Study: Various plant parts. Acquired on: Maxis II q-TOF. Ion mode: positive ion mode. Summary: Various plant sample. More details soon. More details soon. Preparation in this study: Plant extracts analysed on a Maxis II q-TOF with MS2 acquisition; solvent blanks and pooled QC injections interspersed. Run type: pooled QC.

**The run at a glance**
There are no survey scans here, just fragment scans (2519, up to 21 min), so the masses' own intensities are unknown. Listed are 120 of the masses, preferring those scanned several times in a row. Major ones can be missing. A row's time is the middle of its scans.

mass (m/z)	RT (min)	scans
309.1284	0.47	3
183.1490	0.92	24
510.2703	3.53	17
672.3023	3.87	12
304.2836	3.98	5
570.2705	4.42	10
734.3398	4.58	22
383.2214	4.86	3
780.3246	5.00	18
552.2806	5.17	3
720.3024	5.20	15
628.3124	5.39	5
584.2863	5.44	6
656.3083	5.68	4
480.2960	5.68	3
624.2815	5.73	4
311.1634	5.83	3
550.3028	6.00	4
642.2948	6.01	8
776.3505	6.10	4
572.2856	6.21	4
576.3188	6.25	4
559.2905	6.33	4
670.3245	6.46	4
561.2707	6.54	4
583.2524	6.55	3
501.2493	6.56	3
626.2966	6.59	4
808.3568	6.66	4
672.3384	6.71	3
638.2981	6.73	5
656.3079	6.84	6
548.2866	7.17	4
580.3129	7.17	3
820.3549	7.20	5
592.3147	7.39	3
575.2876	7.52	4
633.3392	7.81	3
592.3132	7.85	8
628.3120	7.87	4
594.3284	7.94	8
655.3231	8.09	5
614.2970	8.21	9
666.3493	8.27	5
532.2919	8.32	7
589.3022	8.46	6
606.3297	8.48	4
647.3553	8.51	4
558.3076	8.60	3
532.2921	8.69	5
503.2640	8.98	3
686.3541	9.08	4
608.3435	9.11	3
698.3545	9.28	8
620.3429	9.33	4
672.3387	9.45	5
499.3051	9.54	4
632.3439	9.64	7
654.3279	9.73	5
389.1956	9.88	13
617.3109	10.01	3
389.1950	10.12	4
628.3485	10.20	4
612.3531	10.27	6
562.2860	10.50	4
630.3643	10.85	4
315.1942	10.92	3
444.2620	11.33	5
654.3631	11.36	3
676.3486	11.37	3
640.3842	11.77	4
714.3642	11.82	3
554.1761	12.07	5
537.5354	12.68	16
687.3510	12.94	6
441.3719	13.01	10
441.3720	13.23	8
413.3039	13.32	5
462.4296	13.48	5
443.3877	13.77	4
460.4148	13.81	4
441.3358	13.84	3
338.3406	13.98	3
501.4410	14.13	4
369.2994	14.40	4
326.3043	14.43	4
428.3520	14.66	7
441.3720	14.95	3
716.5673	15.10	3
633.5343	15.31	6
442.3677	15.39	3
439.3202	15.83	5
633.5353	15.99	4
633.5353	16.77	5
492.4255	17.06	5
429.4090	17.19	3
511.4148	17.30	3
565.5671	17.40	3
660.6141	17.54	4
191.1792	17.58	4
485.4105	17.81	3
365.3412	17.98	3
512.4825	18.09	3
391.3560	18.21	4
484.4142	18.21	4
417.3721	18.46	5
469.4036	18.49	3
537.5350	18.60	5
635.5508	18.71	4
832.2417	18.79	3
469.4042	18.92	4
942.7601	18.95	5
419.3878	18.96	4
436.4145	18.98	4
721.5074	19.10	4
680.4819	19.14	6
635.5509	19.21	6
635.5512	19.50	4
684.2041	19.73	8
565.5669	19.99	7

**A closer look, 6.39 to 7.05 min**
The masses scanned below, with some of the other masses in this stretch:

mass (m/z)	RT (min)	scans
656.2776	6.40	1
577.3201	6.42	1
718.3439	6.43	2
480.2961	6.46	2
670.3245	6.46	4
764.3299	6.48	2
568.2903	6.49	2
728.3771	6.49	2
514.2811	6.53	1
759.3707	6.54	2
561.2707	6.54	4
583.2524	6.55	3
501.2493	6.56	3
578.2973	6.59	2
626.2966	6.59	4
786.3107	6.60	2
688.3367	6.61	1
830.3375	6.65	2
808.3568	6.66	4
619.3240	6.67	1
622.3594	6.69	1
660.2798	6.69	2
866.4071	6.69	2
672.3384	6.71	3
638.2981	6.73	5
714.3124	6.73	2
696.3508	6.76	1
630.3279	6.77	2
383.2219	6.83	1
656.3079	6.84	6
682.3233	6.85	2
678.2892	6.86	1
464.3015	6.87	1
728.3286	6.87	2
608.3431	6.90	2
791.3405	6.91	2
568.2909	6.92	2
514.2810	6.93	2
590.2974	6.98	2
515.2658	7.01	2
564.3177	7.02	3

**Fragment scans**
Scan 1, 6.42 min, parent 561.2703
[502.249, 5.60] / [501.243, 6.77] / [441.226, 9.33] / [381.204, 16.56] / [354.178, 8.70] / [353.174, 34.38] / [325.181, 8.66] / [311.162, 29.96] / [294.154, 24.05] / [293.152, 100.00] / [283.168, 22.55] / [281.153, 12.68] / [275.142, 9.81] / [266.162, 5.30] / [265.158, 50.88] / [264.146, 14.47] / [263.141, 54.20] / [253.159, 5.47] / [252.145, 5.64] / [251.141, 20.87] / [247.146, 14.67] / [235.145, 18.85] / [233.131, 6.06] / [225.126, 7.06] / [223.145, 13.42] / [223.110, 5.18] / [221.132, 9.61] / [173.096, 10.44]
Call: Likely formula C30H40O10 ([M+H]+, ion C30H41O10+). (p = 0.90).
Peaks:
  173.096 C12H13O+
  221.132 C17H17+
  223.110 C16H15O+
  223.145 C17H19+
  225.126 C16H17O+
  233.131 C18H17+
  235.145 C18H19+
  247.146 C19H19+
  251.141 C18H19O+
  253.159 C18H21O+
  263.141 C19H19O+
  265.158 C19H21O+
  275.142 C20H19O+
  281.153 C19H21O2+
  283.168 C19H23O2+
  293.152 C20H21O2+
  311.162 C20H23O3+
  325.181 C21H25O3+
  353.174 C22H25O4+
  381.204 C24H29O4+
  441.226 C26H33O6+
  501.243 C28H37O8+ (C2H4O2 lost)

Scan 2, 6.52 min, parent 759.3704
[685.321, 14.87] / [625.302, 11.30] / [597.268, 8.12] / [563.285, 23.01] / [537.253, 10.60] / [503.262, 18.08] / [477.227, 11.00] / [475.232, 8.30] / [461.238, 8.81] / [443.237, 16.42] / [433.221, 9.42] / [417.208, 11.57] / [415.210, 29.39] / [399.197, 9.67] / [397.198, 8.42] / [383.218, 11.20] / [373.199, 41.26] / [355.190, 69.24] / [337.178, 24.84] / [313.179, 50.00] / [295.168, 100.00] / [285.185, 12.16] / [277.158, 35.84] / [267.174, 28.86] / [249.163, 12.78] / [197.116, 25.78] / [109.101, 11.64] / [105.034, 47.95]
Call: Formula candidates: C44H55O11+ 0.13.

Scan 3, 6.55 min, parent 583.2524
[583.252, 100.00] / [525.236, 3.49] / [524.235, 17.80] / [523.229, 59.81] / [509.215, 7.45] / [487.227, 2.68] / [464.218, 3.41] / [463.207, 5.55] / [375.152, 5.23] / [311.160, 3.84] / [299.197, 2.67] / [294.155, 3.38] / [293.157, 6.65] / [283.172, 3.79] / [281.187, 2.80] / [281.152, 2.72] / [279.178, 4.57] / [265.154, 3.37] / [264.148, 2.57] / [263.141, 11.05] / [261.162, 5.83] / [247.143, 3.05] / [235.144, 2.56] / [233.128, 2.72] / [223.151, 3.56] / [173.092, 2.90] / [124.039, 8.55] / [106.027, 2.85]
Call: Comes out with scan 1, and together they fit one molecule, C30H40O10, as [M+H]+ there and [M+Na]+ here. That would make the ion C30H40NaO10+.
Peaks:
  173.092 C10H14NaO+
  265.154 C17H22NaO+
  279.178 C13H27O6+
  283.172 C12H27O7+
  293.157 C13H25O7+
  375.152 C22H24NaO4+
  523.229 C28H36NaO8+ (C2H4O2 lost)
  583.252 C30H40NaO10+ (precursor)

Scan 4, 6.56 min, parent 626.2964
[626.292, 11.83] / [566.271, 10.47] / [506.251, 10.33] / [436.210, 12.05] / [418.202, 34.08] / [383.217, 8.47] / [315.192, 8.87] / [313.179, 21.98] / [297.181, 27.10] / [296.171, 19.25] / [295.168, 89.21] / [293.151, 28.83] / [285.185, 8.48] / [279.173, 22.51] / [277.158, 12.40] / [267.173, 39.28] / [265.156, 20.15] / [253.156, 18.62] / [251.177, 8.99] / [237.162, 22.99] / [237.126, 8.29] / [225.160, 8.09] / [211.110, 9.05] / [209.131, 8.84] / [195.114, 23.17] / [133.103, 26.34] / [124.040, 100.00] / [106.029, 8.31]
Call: Tentative composition C34H44NO10+. (p = 0.75).
Peaks:
  106.029 C6H4NO+
  124.040 C6H6NO2+
  133.103 C10H13+
  209.131 C16H17+
  211.110 C15H15O+
  237.126 C17H17O+
  237.162 C18H21+
  251.177 C19H23+
  253.156 C18H21O+
  265.156 C19H21O+
  267.173 C19H23O+
  277.158 C20H21O+
  279.173 C20H23O+
  285.185 C19H25O2+
  293.151 C20H21O2+
  295.168 C20H23O2+
  297.181 C20H25O2+
  313.179 C20H25O3+
  315.192 C20H27O3+
  383.217 C24H31O4+
  436.210 C26H30NO5+
  506.251 C30H36NO6+
  566.271 C32H40NO8+ (C2H4O2 lost)
  626.292 C34H44NO10+ (precursor)

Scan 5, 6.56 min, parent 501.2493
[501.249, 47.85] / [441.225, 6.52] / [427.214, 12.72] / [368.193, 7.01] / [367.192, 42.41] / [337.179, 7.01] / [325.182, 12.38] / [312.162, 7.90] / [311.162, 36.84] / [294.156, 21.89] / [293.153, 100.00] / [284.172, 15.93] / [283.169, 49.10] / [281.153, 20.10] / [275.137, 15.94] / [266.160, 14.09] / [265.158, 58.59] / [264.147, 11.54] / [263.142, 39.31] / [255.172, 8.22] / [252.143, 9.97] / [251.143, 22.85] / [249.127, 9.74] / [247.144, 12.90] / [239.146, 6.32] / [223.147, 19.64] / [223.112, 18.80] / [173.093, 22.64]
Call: The ion is C28H37O8+. (p = 0.91).
Peaks:
  223.112 C16H15O+
  223.147 C17H19+
  239.146 C10H23O6+
  249.127 C18H17O+
  251.143 C18H19O+
  255.172 C18H23O+
  263.142 C19H19O+
  265.158 C19H21O+
  281.153 C19H21O2+
  283.169 C19H23O2+
  293.153 C20H21O2+
  311.162 C20H23O3+
  337.179 C22H25O3+
  367.192 C23H27O4+
  427.214 C25H31O6+ (C3H6O2 lost)
  441.225 C26H33O6+ (C2H4O2 lost)
  501.249 C28H37O8+ (precursor)

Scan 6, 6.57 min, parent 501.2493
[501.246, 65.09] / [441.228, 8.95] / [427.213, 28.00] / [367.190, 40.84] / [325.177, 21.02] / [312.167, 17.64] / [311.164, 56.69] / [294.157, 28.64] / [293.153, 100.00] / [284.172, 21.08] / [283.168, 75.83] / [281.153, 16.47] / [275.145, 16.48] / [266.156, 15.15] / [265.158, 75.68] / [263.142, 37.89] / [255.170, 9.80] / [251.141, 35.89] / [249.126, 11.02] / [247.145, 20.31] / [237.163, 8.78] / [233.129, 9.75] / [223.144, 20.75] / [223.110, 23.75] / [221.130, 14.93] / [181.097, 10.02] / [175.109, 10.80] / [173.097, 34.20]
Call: The ion is C28H37O8+. (p = 0.91).
Peaks:
  173.097 C12H13O+
  221.130 C17H17+
  223.110 C16H15O+
  237.163 C18H21+
  247.145 C19H19+
  249.126 C18H17O+
  251.141 C18H19O+
  263.142 C19H19O+
  265.158 C19H21O+
  281.153 C19H21O2+
  283.168 C19H23O2+
  293.153 C20H21O2+
  311.164 C20H23O3+
  325.177 C21H25O3+
  367.190 C23H27O4+
  427.213 C25H31O6+ (C3H6O2 lost)
  441.228 C26H33O6+ (C2H4O2 lost)
  501.246 C28H37O8+ (precursor)

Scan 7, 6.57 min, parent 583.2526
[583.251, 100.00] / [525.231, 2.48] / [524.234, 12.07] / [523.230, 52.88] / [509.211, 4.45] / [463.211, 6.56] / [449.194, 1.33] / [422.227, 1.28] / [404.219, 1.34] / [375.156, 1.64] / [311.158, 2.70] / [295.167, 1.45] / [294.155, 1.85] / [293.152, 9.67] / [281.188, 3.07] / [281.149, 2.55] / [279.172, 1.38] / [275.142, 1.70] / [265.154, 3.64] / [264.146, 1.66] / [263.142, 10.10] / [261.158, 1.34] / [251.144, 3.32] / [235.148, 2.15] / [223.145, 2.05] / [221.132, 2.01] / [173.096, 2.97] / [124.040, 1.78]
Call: Appears at about the same time as scan 1, and the two masses fit one molecule, C30H40O10, as [M+H]+ there and [M+Na]+ here. That would make the ion C30H40NaO10+.
Peaks:
  173.096 C12H13O+
  251.144 C18H19O+
  265.154 C17H22NaO+
  281.149 C17H22NaO2+
  311.158 C18H24NaO3+
  523.230 C28H36NaO8+ (C2H4O2 lost)
  583.251 C30H40NaO10+ (precursor)

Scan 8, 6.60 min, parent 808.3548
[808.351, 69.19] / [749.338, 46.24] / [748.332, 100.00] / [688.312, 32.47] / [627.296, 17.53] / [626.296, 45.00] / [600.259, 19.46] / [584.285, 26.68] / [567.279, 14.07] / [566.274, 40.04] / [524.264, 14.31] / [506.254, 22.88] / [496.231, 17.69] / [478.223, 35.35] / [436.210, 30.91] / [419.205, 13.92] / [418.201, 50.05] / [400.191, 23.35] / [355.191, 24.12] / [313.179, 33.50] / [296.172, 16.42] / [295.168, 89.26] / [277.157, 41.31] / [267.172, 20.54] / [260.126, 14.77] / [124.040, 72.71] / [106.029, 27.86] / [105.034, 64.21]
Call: Tentatively Jatrophane 3, C=C1C(OC(=O)C(C)C)C(O)C(OC(=O)c2cccnc2)C(C)(C)C=CC(C)C(OC(C)=O)C2(O)CC(C)(OC(C)=O)C(OC(=O)c3ccccc3)C2C1OC(C)=O or a related isomer (C43H53NO14, [M+H]+). (p = 0.51). Class: Prenol lipids.
Ranked candidates for C43H53NO14 [M+H]+:
  Jatrophane 3, C=C1C(OC(=O)C(C)C)C(O)C(OC(=O)c2cccnc2)C(C)(C)C=CC(C)C(OC(C)=O)C2(O)CC(C)(OC(C)=O)C(OC(=O)c3ccccc3)C2C1OC(C)=O (10%)
  other (90%)
Peaks:
  105.034 C7H5O+
  106.029 C6H4NO+
  124.040 C6H6NO2+
  260.126 C15H18NO3+
  267.172 C19H23O+
  277.157 C20H21O+
  295.168 C20H23O2+
  313.179 C20H25O3+
  355.191 C22H27O4+
  418.201 C26H28NO4+
  436.210 C26H30NO5+
  496.231 C28H34NO7+
  688.312 C39H46NO10+
  748.332 C41H50NO12+ (C2H4O2 lost)
  808.351 C43H54NO14+ (precursor)

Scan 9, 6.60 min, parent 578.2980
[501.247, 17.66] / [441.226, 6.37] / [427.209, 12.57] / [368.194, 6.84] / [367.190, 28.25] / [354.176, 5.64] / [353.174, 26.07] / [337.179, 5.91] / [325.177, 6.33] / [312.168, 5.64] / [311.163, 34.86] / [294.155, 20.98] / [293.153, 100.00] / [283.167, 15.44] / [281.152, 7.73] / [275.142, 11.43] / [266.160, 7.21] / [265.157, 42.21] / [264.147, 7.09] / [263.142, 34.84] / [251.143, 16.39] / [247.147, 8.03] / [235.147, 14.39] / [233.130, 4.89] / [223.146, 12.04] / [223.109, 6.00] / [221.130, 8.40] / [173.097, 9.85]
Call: Comes out with scan 1, and together they fit one molecule, C30H40O10, as [M+H]+ there and [M+NH4]+ here. So this ion is probably C30H44NO10+.
Peaks:
  173.097 C12H13O+
  221.130 C17H17+
  223.109 C16H15O+
  223.146 C17H19+
  233.130 C18H17+
  235.147 C18H19+
  247.147 C19H19+
  251.143 C18H19O+
  263.142 C19H19O+
  265.157 C19H21O+
  275.142 C20H19O+
  281.152 C19H21O2+
  283.167 C19H23O2+
  293.153 C20H21O2+
  311.163 C20H23O3+
  325.177 C21H25O3+
  337.179 C22H25O3+
  353.174 C22H25O4+
  367.190 C23H27O4+
  427.209 C25H31O6+
  441.226 C26H33O6+
  501.247 C28H37O8+ (C2H7NO2 lost)

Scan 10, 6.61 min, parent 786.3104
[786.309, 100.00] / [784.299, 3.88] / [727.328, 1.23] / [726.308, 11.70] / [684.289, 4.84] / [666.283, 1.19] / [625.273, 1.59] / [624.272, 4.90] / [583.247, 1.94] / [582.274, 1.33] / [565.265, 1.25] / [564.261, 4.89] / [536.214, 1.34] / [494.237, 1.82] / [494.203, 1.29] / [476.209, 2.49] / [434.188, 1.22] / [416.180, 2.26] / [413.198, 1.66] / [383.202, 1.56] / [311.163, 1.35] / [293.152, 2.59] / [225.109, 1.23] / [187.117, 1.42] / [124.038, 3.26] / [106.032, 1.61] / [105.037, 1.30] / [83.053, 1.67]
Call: Tentative composition C41H49NNaO13+. Another ion of the same compound would help confirm this. (p = 0.66).
Peaks:
  434.188 C15H32NO13+
  786.309 C41H49NNaO13+ (precursor)

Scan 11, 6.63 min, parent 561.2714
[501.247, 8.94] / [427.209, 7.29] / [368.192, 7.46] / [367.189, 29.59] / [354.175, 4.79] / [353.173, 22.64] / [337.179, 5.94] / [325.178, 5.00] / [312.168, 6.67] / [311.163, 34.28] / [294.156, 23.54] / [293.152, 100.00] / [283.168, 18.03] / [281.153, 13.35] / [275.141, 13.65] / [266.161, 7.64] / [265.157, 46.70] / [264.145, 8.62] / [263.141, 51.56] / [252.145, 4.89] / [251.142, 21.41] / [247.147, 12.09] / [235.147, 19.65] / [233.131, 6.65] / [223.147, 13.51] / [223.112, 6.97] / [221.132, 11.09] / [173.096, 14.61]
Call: Likely formula C30H40O10 ([M+H]+, ion C30H41O10+). (p = 0.90).
Peaks:
  173.096 C12H13O+
  221.132 C17H17+
  223.112 C16H15O+
  223.147 C17H19+
  233.131 C18H17+
  235.147 C18H19+
  247.147 C19H19+
  251.142 C18H19O+
  263.141 C19H19O+
  265.157 C19H21O+
  275.141 C20H19O+
  281.153 C19H21O2+
  283.168 C19H23O2+
  293.152 C20H21O2+
  311.163 C20H23O3+
  325.178 C21H25O3+
  337.179 C22H25O3+
  353.173 C22H25O4+
  367.189 C23H27O4+
  427.209 C25H31O6+
  501.247 C28H37O8+ (C2H4O2 lost)

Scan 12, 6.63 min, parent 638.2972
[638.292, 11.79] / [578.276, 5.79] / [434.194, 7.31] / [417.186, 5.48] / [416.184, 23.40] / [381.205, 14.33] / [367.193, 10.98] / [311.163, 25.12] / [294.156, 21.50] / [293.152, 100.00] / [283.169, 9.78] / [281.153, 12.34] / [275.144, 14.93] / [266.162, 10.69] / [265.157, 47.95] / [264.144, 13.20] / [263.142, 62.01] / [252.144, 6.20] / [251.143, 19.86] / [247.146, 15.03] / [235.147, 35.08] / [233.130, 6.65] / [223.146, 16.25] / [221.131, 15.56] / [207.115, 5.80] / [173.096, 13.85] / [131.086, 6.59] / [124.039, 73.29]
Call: Likely formula C35H43NO10 ([M+H]+, ion C35H44NO10+). (p = 0.78).
Ranked candidates for C35H43NO10 [M+H]+:
  C=C(C)C1C=CC(OC(=O)c2cccnc2)C23COC(C)(C(=O)C4(OC(C)=O)CC(C)C(OC(=O)CC)C4C2OC(=O)CCC)C13 (10%)
  C=C(C)C1C=CC(OC(=O)c2ccccn2)C23COC(C)(C(=O)C4(OC(C)=O)CC(C)C(OC(=O)CC)C4C2OC(=O)CCC)C13 (5%)
  C=C(C)C1C=CC(OC(=O)c2cccnc2)C23COC(C)(C(=O)C4(OC(C)=O)CC(C)C(OC(=O)CCC)C4C2OC(=O)CC)C13 (5%)
  C=C(C)C1C=CC(OC(=O)c2ccccn2)C23COC(C)(C(=O)C4(OC(C)=O)CC(C)C(OC(=O)CCC)C4C2OC(=O)CC)C13 (4%)
  other (76%)
Peaks:
  124.039 C6H6NO2+
  131.086 C10H11+
  173.096 C12H13O+
  207.115 C16H15+
  221.131 C17H17+
  223.146 C17H19+
  233.130 C18H17+
  235.147 C18H19+
  247.146 C19H19+
  251.143 C18H19O+
  263.142 C19H19O+
  265.157 C19H21O+
  275.144 C20H19O+
  281.153 C19H21O2+
  283.169 C19H23O2+
  293.152 C20H21O2+
  311.163 C20H23O3+
  381.205 C24H29O4+
  416.184 C26H26NO4+
  434.194 C26H28NO5+
  578.276 C33H40NO8+ (C2H4O2 lost)
  638.292 C35H44NO10+ (precursor)

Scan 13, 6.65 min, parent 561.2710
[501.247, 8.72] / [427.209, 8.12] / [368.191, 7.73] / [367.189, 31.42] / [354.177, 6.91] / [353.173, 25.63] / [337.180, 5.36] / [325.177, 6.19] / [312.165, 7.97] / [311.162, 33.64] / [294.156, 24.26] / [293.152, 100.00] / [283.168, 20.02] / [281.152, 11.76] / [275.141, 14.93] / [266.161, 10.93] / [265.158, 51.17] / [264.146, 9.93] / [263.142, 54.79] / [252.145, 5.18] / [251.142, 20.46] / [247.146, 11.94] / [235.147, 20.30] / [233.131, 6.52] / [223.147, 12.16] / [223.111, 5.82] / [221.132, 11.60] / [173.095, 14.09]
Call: Likely formula C30H40O10 ([M+H]+, ion C30H41O10+). (p = 0.90).
Peaks:
  173.095 C12H13O+
  221.132 C17H17+
  223.111 C16H15O+
  223.147 C17H19+
  233.131 C18H17+
  235.147 C18H19+
  247.146 C19H19+
  251.142 C18H19O+
  263.142 C19H19O+
  265.158 C19H21O+
  275.141 C20H19O+
  281.152 C19H21O2+
  283.168 C19H23O2+
  293.152 C20H21O2+
  311.162 C20H23O3+
  325.177 C21H25O3+
  337.180 C22H25O3+
  353.173 C22H25O4+
  367.189 C23H27O4+
  427.209 C25H31O6+
  501.247 C28H37O8+ (C2H4O2 lost)

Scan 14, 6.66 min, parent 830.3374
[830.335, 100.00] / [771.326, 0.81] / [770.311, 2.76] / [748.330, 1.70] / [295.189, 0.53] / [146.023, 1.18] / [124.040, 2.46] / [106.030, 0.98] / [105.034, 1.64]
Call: Appears at about the same time as scan 8, and the two masses fit one molecule, C43H53NO14, as [M+H]+ there and [M+Na]+ here. So this ion is probably C43H53NNaO14+.
Ranked candidates for C43H53NO14 [M+Na]+:
  Jatrophane 3, C=C1C(OC(=O)C(C)C)C(O)C(OC(=O)c2cccnc2)C(C)(C)C=CC(C)C(OC(C)=O)C2(O)CC(C)(OC(C)=O)C(OC(=O)c3ccccc3)C2C1OC(C)=O (43%)
  other (57%)
Peaks:
  105.034 C7H5O+
  106.030 C6H4NO+
  124.040 C6H6NO2+
  770.311 C41H49NNaO12+ (C2H4O2 lost)
  771.326 C42H52NaO12+ (CHNO2 lost)
  830.335 C43H53NNaO14+ (precursor)

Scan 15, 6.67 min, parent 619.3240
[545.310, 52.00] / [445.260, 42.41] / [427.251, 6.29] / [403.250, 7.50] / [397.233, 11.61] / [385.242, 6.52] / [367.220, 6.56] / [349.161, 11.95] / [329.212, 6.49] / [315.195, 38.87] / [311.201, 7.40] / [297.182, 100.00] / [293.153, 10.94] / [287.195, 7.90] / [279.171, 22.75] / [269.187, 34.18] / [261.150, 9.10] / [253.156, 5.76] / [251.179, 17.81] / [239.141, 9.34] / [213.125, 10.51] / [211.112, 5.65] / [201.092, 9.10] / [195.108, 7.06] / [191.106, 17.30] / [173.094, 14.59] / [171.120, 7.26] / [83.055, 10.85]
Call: Tentative composition C32H47N2O10+. Another ion of the same compound would help confirm this. (p = 0.90).
Peaks:
  173.094 C12H13O+
  191.106 C12H15O2+
  201.092 C13H13O2+
  211.112 C15H15O+
  239.141 C17H19O+
  251.179 C19H23+
  261.150 C16H21O3+
  287.195 C14H27N2O4+
  293.153 C20H21O2+
  311.201 C21H27O2+
  315.195 C20H27O3+
  329.212 C21H29O3+
  367.220 C19H31N2O5+
  385.242 C17H37O9+
  445.260 C26H37O6+

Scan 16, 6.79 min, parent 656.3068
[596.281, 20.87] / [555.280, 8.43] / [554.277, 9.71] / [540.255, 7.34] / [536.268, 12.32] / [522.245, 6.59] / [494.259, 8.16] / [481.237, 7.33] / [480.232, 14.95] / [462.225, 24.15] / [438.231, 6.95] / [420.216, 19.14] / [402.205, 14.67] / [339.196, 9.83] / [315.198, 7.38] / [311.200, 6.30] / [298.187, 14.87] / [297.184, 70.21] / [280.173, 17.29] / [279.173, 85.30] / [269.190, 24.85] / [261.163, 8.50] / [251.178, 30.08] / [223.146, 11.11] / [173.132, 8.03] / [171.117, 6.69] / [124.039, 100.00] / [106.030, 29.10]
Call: Likely formula C35H45NO11 ([M+H]+, ion C35H46NO11+). (p = 0.81).
Ranked candidates for C35H45NO11 [M+H]+:
  C=C1CC(OC(C)=O)C(OC(=O)c2cccnc2)C(C)(C)C=CC(C)C(=O)C2(OC(C)=O)CC(C)C(OC(=O)CC)C2C1OC(C)=O (23%)
  other (77%)
Peaks:
  106.030 C6H4NO+
  124.039 C6H6NO2+
  171.117 C13H15+
  173.132 C13H17+
  223.146 C17H19+
  251.178 C19H23+
  261.163 C20H21+
  269.190 C19H25O+
  279.173 C20H23O+
  297.184 C20H25O2+
  311.200 C21H27O2+
  339.196 C22H27O3+
  402.205 C26H28NO3+
  420.216 C26H30NO4+
  462.225 C28H32NO5+
  480.232 C28H34NO6+
  522.245 C30H36NO7+
  536.268 C31H38NO7+
  540.255 C30H38NO8+
  554.277 C31H40NO8+
  596.281 C33H42NO9+ (C2H4O2 lost)

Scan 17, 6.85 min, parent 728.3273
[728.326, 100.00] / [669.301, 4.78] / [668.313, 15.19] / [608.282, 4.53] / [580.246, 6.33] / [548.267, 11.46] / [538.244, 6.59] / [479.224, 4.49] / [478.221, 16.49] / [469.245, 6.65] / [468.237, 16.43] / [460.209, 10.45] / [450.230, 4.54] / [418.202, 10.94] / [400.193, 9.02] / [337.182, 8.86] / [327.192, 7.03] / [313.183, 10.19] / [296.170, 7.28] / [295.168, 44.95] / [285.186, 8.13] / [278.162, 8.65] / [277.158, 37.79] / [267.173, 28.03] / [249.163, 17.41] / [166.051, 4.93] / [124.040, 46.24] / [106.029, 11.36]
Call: Tentative composition C38H50NO13+. (p = 0.67).
Peaks:
  106.029 C6H4NO+
  124.040 C6H6NO2+
  166.051 C8H8NO3+
  249.163 C19H21+
  267.173 C19H23O+
  277.158 C20H21O+
  285.186 C19H25O2+
  295.168 C20H23O2+
  313.183 C13H29O8+
  327.192 C21H27O3+
  460.209 C28H30NO5+
  468.237 C27H34NO6+
  469.245 C24H37O9+
  478.221 C28H32NO6+
  608.282 C34H42NO9+
  668.313 C36H46NO11+ (C2H4O2 lost)
  728.326 C38H50NO13+ (precursor)

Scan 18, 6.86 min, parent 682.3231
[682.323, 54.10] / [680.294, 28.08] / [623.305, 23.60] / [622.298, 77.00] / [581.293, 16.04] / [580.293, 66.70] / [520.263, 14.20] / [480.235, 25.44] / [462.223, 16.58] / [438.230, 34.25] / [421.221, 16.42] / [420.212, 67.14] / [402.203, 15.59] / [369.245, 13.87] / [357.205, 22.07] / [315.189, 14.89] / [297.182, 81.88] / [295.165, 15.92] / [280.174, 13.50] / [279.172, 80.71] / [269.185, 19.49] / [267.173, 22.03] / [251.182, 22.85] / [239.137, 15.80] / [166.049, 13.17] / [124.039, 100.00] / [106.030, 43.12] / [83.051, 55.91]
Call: Neutral losses: C2H4O2 to 622.298. Low-mass fragments fit 83.051 C5H7O+. Formula candidates: C37H48NO11+ 0.23.

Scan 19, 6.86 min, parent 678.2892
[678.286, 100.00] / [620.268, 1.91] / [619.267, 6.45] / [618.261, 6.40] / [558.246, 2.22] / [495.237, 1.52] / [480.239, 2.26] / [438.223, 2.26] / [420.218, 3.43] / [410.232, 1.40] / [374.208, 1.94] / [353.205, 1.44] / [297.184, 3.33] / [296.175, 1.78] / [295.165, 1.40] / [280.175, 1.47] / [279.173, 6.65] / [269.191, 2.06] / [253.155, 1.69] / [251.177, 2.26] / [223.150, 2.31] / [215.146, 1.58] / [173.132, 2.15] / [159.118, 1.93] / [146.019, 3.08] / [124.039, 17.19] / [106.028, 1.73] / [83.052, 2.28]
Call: Comes out with scan 16, and the two masses fit one molecule, C35H45NO11, as [M+H]+ there and [M+Na]+ here. The ion is then C35H45NNaO11+.
Peaks:
  124.039 C6H6NO2+
  146.019 C6H5NNaO2+
  159.118 C12H15+
  173.132 C13H17+
  223.150 C17H19+
  269.191 C19H25O+
  618.261 C33H41NNaO9+ (C2H4O2 lost)
  678.286 C35H45NNaO11+ (precursor)

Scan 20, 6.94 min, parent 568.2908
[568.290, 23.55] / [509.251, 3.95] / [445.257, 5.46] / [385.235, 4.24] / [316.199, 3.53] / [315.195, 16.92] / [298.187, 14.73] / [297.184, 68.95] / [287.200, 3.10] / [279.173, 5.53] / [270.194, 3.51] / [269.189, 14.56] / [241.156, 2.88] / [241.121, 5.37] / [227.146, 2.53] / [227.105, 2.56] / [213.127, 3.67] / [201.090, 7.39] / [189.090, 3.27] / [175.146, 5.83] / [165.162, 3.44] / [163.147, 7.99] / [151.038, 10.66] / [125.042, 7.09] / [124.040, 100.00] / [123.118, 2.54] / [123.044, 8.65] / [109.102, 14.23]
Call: Likely formula C32H41NO8 ([M+H]+, ion C32H42NO8+). (p = 0.71).
Peaks:
  109.102 C8H13+
  123.044 C7H7O2+
  124.040 C6H6NO2+
  151.038 C8H7O3+
  163.147 C12H19+
  175.146 C13H19+
  201.090 C13H13O2+
  241.121 C16H17O2+
  269.189 C19H25O+
  279.173 C20H23O+
  297.184 C20H25O2+
  315.195 C20H27O3+
  385.235 C24H33O4+
  445.257 C26H37O6+
  568.290 C32H42NO8+ (precursor)

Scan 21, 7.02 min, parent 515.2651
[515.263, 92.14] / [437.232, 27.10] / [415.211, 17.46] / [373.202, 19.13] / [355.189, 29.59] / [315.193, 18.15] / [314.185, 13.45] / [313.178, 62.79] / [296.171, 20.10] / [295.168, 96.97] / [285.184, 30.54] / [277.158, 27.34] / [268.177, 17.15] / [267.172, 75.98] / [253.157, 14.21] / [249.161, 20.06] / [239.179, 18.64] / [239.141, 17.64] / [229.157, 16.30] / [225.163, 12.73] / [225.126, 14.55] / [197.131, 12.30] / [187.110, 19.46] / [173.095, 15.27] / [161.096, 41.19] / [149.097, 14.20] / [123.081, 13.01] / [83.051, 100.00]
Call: Tentative composition C29H39O8+. (p = 0.80). Class: Prenol lipids.
Peaks:
  123.081 C8H11O+
  149.097 C10H13O+
  161.096 C11H13O+
  173.095 C12H13O+
  187.110 C13H15O+
  197.131 C15H17+
  225.126 C16H17O+
  225.163 C17H21+
  229.157 C16H21O+
  239.141 C17H19O+
  239.179 C18H23+
  249.161 C19H21+
  253.157 C18H21O+
  267.172 C19H23O+
  277.158 C20H21O+
  285.184 C19H25O2+
  295.168 C20H23O2+
  313.178 C20H25O3+
  315.193 C20H27O3+
  355.189 C22H27O4+
  373.202 C22H29O5+
  415.211 C24H31O6+
  437.232 C27H33O5+ (C2H6O3 lost)
  515.263 C29H39O8+ (precursor)

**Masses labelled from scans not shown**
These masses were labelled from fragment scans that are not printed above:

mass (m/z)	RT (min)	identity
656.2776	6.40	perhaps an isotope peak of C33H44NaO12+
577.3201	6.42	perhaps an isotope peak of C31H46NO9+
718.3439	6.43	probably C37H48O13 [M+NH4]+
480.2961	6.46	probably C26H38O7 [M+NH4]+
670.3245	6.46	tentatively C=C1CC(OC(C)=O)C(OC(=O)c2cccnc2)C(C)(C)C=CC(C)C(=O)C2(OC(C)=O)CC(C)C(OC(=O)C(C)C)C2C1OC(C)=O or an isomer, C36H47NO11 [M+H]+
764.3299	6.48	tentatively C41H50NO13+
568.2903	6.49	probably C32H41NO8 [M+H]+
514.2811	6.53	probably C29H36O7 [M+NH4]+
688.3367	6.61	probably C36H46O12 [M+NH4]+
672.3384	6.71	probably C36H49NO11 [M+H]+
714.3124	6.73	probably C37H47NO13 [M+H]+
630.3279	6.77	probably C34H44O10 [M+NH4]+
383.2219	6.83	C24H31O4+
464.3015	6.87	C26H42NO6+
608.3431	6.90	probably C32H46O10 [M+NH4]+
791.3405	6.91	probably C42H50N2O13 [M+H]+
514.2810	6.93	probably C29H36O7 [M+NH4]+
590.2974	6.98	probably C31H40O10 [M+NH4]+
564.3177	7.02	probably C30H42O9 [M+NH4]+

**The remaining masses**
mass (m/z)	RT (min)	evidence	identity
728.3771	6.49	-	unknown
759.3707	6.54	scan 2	unknown
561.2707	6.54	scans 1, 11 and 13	probably C30H40O10 [M+H]+
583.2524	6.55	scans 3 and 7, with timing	probably [M+Na]+ of the molecule that gives 561.2707 (C30H40O10)
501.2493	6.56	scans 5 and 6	C28H37O8+
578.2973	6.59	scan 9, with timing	probably [M+NH4]+ of the molecule that gives 561.2707 (C30H40O10)
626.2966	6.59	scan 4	tentatively C34H44NO10+
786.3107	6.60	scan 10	tentatively C41H49NNaO13+
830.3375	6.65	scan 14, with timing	probably [M+Na]+ of the molecule that gives 808.3568 (tentatively Jatrophane 3 or an isomer)
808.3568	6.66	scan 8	tentatively Jatrophane 3 or an isomer, C43H53NO14 [M+H]+
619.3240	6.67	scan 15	tentatively C32H47N2O10+
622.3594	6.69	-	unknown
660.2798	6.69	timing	probably [M+Na]+ of the molecule that gives 638.2981 (C35H43NO10)
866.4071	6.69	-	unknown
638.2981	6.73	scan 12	probably C35H43NO10 [M+H]+
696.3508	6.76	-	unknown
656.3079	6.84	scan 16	probably C35H45NO11 [M+H]+
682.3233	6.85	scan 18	unknown
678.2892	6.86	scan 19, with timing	probably [M+Na]+ of the molecule that gives 656.3079 (C35H45NO11)
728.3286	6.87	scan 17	tentatively C38H50NO13+
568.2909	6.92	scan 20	probably C32H41NO8 [M+H]+
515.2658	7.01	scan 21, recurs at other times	tentatively C29H39O8+ (perhaps background, or a peak's tail)

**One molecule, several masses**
- At 6.54 min, 3 masses probably come from one molecule, C30H40O10: 561.2707 [M+H]+, 583.2524 [M+Na]+ and 578.2973 [M+NH4]+.
- At 6.66 min, 2 masses probably come from one molecule, tentatively Jatrophane 3 or an isomer (C43H53NO14): 808.3568 [M+H]+ and 830.3375 [M+Na]+.
- At 6.73 min, 2 masses probably come from one molecule, C35H43NO10: 638.2981 [M+H]+ and 660.2798 [M+Na]+.
- At 6.84 min, 2 masses probably come from one molecule, C35H45NO11: 656.3079 [M+H]+ and 678.2892 [M+Na]+.